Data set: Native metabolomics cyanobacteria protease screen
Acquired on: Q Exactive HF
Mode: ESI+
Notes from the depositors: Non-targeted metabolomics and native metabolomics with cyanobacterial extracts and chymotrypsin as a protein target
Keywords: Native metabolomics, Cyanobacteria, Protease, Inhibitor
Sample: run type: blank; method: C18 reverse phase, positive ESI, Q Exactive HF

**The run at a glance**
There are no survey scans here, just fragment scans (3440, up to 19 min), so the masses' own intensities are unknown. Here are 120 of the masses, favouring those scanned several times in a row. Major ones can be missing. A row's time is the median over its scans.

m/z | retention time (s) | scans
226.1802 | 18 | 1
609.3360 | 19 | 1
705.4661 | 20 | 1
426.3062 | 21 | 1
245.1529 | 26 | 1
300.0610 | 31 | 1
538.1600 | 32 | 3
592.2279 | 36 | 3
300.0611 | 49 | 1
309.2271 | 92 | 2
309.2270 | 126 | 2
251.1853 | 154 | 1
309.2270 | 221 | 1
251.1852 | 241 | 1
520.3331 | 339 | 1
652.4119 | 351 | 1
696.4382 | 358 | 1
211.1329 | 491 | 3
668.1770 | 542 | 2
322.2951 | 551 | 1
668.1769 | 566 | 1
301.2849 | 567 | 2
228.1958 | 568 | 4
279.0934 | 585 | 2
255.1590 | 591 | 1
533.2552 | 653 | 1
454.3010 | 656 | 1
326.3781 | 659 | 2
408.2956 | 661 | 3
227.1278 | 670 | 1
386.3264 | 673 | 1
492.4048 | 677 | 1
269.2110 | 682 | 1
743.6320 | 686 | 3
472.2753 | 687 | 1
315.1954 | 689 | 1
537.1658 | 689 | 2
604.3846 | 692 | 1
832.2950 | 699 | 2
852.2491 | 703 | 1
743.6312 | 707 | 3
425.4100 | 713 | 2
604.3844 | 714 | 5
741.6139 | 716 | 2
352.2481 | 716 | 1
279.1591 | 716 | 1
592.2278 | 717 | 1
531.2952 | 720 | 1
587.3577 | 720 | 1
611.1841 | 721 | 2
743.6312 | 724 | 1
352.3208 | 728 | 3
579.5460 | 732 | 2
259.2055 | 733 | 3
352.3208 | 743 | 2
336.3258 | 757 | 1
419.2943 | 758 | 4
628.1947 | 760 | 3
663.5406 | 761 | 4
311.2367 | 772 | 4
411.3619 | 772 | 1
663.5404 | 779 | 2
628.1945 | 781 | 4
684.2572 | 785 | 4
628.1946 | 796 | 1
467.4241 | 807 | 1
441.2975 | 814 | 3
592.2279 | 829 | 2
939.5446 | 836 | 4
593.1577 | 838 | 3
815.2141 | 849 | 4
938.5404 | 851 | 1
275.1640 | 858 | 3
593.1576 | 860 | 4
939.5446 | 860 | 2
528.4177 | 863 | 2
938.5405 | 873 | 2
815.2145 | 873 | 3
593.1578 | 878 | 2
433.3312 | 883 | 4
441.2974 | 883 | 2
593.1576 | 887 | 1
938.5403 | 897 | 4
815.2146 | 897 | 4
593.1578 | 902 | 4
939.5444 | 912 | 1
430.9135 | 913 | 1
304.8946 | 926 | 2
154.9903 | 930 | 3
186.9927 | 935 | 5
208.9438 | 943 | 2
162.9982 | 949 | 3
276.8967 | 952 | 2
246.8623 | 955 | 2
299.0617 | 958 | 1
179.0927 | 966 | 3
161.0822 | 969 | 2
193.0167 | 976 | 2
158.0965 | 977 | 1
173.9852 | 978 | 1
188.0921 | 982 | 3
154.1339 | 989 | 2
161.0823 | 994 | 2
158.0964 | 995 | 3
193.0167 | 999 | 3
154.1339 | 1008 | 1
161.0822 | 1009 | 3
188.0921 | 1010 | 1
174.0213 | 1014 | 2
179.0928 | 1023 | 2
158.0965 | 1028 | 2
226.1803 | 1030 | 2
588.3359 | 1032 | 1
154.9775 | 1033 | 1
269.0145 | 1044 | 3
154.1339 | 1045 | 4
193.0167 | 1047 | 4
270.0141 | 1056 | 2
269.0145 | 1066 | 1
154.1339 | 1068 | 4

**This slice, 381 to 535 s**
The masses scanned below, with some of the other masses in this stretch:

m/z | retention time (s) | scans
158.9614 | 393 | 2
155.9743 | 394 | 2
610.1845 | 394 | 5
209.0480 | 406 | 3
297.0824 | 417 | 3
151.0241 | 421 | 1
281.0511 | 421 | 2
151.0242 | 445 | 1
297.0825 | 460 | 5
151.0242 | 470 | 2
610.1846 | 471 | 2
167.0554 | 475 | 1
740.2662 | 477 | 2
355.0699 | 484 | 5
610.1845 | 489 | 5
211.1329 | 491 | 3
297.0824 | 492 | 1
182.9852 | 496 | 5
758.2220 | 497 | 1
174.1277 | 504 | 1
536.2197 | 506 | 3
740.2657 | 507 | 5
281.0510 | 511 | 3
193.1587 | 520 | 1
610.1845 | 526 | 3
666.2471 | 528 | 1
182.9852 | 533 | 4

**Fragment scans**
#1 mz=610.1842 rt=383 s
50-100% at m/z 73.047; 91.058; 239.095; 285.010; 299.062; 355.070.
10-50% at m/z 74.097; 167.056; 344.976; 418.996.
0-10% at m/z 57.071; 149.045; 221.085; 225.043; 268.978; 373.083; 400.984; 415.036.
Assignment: Reads as siloxane background ion. (p = 0.95)

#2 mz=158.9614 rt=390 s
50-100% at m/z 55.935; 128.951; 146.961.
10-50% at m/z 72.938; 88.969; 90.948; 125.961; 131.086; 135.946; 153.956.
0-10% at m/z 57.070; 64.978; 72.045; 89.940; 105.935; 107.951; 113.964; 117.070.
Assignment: Reads as salt cluster ion. (p = 0.80)

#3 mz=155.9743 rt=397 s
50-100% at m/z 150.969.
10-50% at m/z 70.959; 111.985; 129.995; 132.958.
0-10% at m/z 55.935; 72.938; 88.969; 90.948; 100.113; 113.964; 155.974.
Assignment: Reads as inorganic or metal-containing ion. (p = 0.80)

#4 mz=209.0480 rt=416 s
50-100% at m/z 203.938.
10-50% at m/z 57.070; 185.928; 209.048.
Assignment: Reads as inorganic or metal-containing ion. A better scan would help confirm this. (p = 0.78)

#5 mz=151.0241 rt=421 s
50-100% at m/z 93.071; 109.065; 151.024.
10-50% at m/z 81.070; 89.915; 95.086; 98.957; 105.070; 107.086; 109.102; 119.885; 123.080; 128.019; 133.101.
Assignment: Tentative composition C4H7O6+. Possibly formed in the source. Some main peaks are unassigned, so the spectrum may be mixed.

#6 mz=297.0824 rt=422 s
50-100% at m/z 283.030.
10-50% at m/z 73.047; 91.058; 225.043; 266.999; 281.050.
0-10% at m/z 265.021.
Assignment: Probably not a sample metabolite as such: iron adduct ion, FeC10H25O4S+. (p = 0.68)

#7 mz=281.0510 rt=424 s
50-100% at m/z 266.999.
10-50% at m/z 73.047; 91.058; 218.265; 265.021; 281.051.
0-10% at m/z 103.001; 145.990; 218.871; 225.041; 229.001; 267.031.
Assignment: Reads as siloxane background ion. (p = 0.95)

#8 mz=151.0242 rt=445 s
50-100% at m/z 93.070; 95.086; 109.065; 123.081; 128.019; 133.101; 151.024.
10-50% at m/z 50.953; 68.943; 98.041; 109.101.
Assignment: Tentative composition C4H7O6+. Possibly formed in the source. Some main peaks are unassigned, so the spectrum may be mixed.

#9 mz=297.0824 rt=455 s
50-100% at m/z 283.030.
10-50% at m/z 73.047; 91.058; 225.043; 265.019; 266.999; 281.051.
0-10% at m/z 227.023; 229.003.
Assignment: Probably not a sample metabolite as such: iron adduct ion, FeC10H25O4S+. (p = 0.68)

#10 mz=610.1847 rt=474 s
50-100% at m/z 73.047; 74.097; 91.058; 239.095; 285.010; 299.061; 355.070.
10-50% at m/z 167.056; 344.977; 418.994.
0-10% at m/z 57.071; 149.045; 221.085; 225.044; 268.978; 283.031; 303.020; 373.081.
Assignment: Reads as siloxane background ion. (p = 0.95)

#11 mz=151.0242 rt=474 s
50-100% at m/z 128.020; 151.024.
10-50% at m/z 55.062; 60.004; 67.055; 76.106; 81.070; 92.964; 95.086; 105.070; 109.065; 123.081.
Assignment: Tentative composition C4H7O6+. Possibly formed in the source. Some main peaks are unassigned, so the spectrum may be mixed.

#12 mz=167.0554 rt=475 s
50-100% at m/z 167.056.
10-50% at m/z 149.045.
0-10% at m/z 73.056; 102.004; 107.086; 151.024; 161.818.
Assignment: Ion C5H11O6+, likely [M+H]+ of C5H10O6; structure open. (p = 0.74).
Fragment ions:
  167.056 precursor
  151.024 C4H7O6+ (CH4 lost)
  149.045 C5H9O5+ (H2O lost)
Structure candidates for C5H10O6 [M+H]+, most likely first:
  Xylonic acid, O=C(O)C(O)C(O)C(O)CO: 33%
  none of these: 67%

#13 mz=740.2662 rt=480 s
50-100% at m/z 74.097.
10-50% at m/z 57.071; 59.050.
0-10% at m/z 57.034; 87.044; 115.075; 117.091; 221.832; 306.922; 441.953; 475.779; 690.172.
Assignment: Low-mass fragments fit 87.044 C4H7O2+, 74.097 C4H12N+, 59.050 C3H7O+, 57.071 C4H9+, 57.034 C3H5O+.

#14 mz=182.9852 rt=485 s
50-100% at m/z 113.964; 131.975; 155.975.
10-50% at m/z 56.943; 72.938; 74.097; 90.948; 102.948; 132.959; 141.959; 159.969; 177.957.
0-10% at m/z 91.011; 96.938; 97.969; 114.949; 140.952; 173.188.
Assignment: Reads as inorganic or metal-containing ion. (p = 0.80)

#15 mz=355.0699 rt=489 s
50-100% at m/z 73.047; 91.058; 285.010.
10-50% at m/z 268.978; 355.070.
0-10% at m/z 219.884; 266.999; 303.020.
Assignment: Reads as siloxane background ion. (p = 0.95)

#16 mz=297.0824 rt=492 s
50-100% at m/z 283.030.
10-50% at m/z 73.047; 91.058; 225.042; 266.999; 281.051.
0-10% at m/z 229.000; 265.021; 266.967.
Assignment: Probably not a sample metabolite as such: iron adduct ion, FeC10H25O4S+. (p = 0.68)

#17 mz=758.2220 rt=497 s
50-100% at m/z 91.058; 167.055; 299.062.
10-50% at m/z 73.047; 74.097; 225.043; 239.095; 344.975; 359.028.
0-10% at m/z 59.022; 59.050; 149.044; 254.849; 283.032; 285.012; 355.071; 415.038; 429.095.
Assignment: Reads as siloxane background ion. (p = 0.95)

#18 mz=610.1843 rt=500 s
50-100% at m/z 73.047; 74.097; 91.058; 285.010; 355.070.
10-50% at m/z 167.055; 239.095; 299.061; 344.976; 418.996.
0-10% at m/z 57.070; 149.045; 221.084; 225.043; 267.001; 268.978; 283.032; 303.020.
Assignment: Reads as siloxane background ion. (p = 0.95)

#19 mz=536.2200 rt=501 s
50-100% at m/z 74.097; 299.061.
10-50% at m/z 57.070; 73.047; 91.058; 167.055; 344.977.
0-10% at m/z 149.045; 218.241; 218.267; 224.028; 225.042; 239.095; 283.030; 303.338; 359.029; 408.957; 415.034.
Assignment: Reads as siloxane background ion. (p = 0.95)

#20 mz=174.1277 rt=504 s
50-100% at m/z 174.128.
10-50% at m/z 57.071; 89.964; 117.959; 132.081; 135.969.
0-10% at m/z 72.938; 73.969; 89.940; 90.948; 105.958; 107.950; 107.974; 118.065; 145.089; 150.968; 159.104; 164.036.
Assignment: [M+H]+ of C12H15N; best candidate, uncertain: 2,2,4-Trimethyl-1,2-dihydroquinoline, CC1=CC(C)(C)Nc2ccccc21.

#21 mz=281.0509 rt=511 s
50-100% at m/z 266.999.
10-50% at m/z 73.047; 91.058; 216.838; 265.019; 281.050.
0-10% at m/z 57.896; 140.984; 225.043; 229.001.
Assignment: Reads as siloxane background ion. (p = 0.95)

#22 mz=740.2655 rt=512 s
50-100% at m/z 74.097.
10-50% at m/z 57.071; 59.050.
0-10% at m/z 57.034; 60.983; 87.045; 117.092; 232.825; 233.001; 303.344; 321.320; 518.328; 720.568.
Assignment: Low-mass fragments fit 117.092 C6H13O2+, 87.045 C4H7O2+, 74.097 C4H12N+, 59.050 C3H7O+, 57.071 C4H9+, 57.034 C3H5O+. Tentative formulas, best first: C27H52NO18P2+, score 0.25; C32H48NNaO15P+, score 0.15.

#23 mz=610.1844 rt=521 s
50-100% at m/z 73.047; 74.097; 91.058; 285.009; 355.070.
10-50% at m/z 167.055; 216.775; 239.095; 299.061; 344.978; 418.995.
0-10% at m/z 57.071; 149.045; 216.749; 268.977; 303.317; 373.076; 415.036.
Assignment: Reads as siloxane background ion. (p = 0.95)

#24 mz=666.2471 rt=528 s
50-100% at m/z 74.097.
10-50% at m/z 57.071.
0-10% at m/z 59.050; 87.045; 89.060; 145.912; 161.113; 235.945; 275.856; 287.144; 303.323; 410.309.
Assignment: Low-mass fragments fit 74.097 C4H12N+, 57.071 C4H9+.

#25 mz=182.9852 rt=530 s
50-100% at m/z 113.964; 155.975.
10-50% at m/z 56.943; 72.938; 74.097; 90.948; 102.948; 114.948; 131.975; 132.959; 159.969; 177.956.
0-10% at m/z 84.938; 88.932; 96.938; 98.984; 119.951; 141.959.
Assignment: Reads as inorganic or metal-containing ion. (p = 0.80)

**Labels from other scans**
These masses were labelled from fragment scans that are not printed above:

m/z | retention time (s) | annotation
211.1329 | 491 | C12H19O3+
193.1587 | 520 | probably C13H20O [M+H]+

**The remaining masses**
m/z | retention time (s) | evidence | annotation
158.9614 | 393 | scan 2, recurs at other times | probably a salt cluster ion (perhaps background, or a peak's tail)
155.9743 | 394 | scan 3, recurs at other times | probably an inorganic or metal-containing ion (perhaps background, or a peak's tail)
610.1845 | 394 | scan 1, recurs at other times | probably a siloxane background ion (perhaps background, or a peak's tail)
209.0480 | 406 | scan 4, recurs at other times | probably an inorganic or metal-containing ion (perhaps background, or a peak's tail)
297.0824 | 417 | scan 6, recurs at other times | probably an iron adduct ion (perhaps background, or a peak's tail)
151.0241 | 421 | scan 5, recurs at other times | tentatively C4H7O6+ (the spectrum may be mixed) (perhaps background, or a peak's tail)
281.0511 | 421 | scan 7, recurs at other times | probably a siloxane background ion (perhaps background, or a peak's tail)
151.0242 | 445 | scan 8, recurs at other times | tentatively C4H7O6+ (the spectrum may be mixed) (perhaps background, or a peak's tail)
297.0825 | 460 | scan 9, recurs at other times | probably an iron adduct ion (perhaps background, or a peak's tail)
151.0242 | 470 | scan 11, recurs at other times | tentatively C4H7O6+ (the spectrum may be mixed) (perhaps background, or a peak's tail)
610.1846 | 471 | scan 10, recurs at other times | probably a siloxane background ion (perhaps background, or a peak's tail)
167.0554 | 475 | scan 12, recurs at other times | probably C5H10O6 [M+H]+ (perhaps background, or a peak's tail)
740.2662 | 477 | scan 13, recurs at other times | unknown (perhaps background, or a peak's tail)
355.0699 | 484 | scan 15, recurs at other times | probably a siloxane background ion (perhaps background, or a peak's tail)
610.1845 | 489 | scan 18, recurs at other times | probably a siloxane background ion (perhaps background, or a peak's tail)
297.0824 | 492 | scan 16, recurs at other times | probably an iron adduct ion (perhaps background, or a peak's tail)
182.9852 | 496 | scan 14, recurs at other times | probably an inorganic or metal-containing ion (perhaps background, or a peak's tail)
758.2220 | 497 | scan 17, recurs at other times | probably a siloxane background ion (perhaps background, or a peak's tail)
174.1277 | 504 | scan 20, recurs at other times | tentatively 2,2,4-Trimethyl-1,2-dihydroquinoline, C12H15N [M+H]+, usually a lab contaminant (perhaps background, or a peak's tail)
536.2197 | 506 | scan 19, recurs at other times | probably a siloxane background ion (perhaps background, or a peak's tail)
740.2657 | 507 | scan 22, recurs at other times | unknown (perhaps background, or a peak's tail)
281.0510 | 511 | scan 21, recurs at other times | probably a siloxane background ion (perhaps background, or a peak's tail)
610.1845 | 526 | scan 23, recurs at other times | probably a siloxane background ion (perhaps background, or a peak's tail)
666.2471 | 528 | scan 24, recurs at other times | unknown (perhaps background, or a peak's tail)
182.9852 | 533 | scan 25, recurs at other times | probably an inorganic or metal-containing ion (perhaps background, or a peak's tail)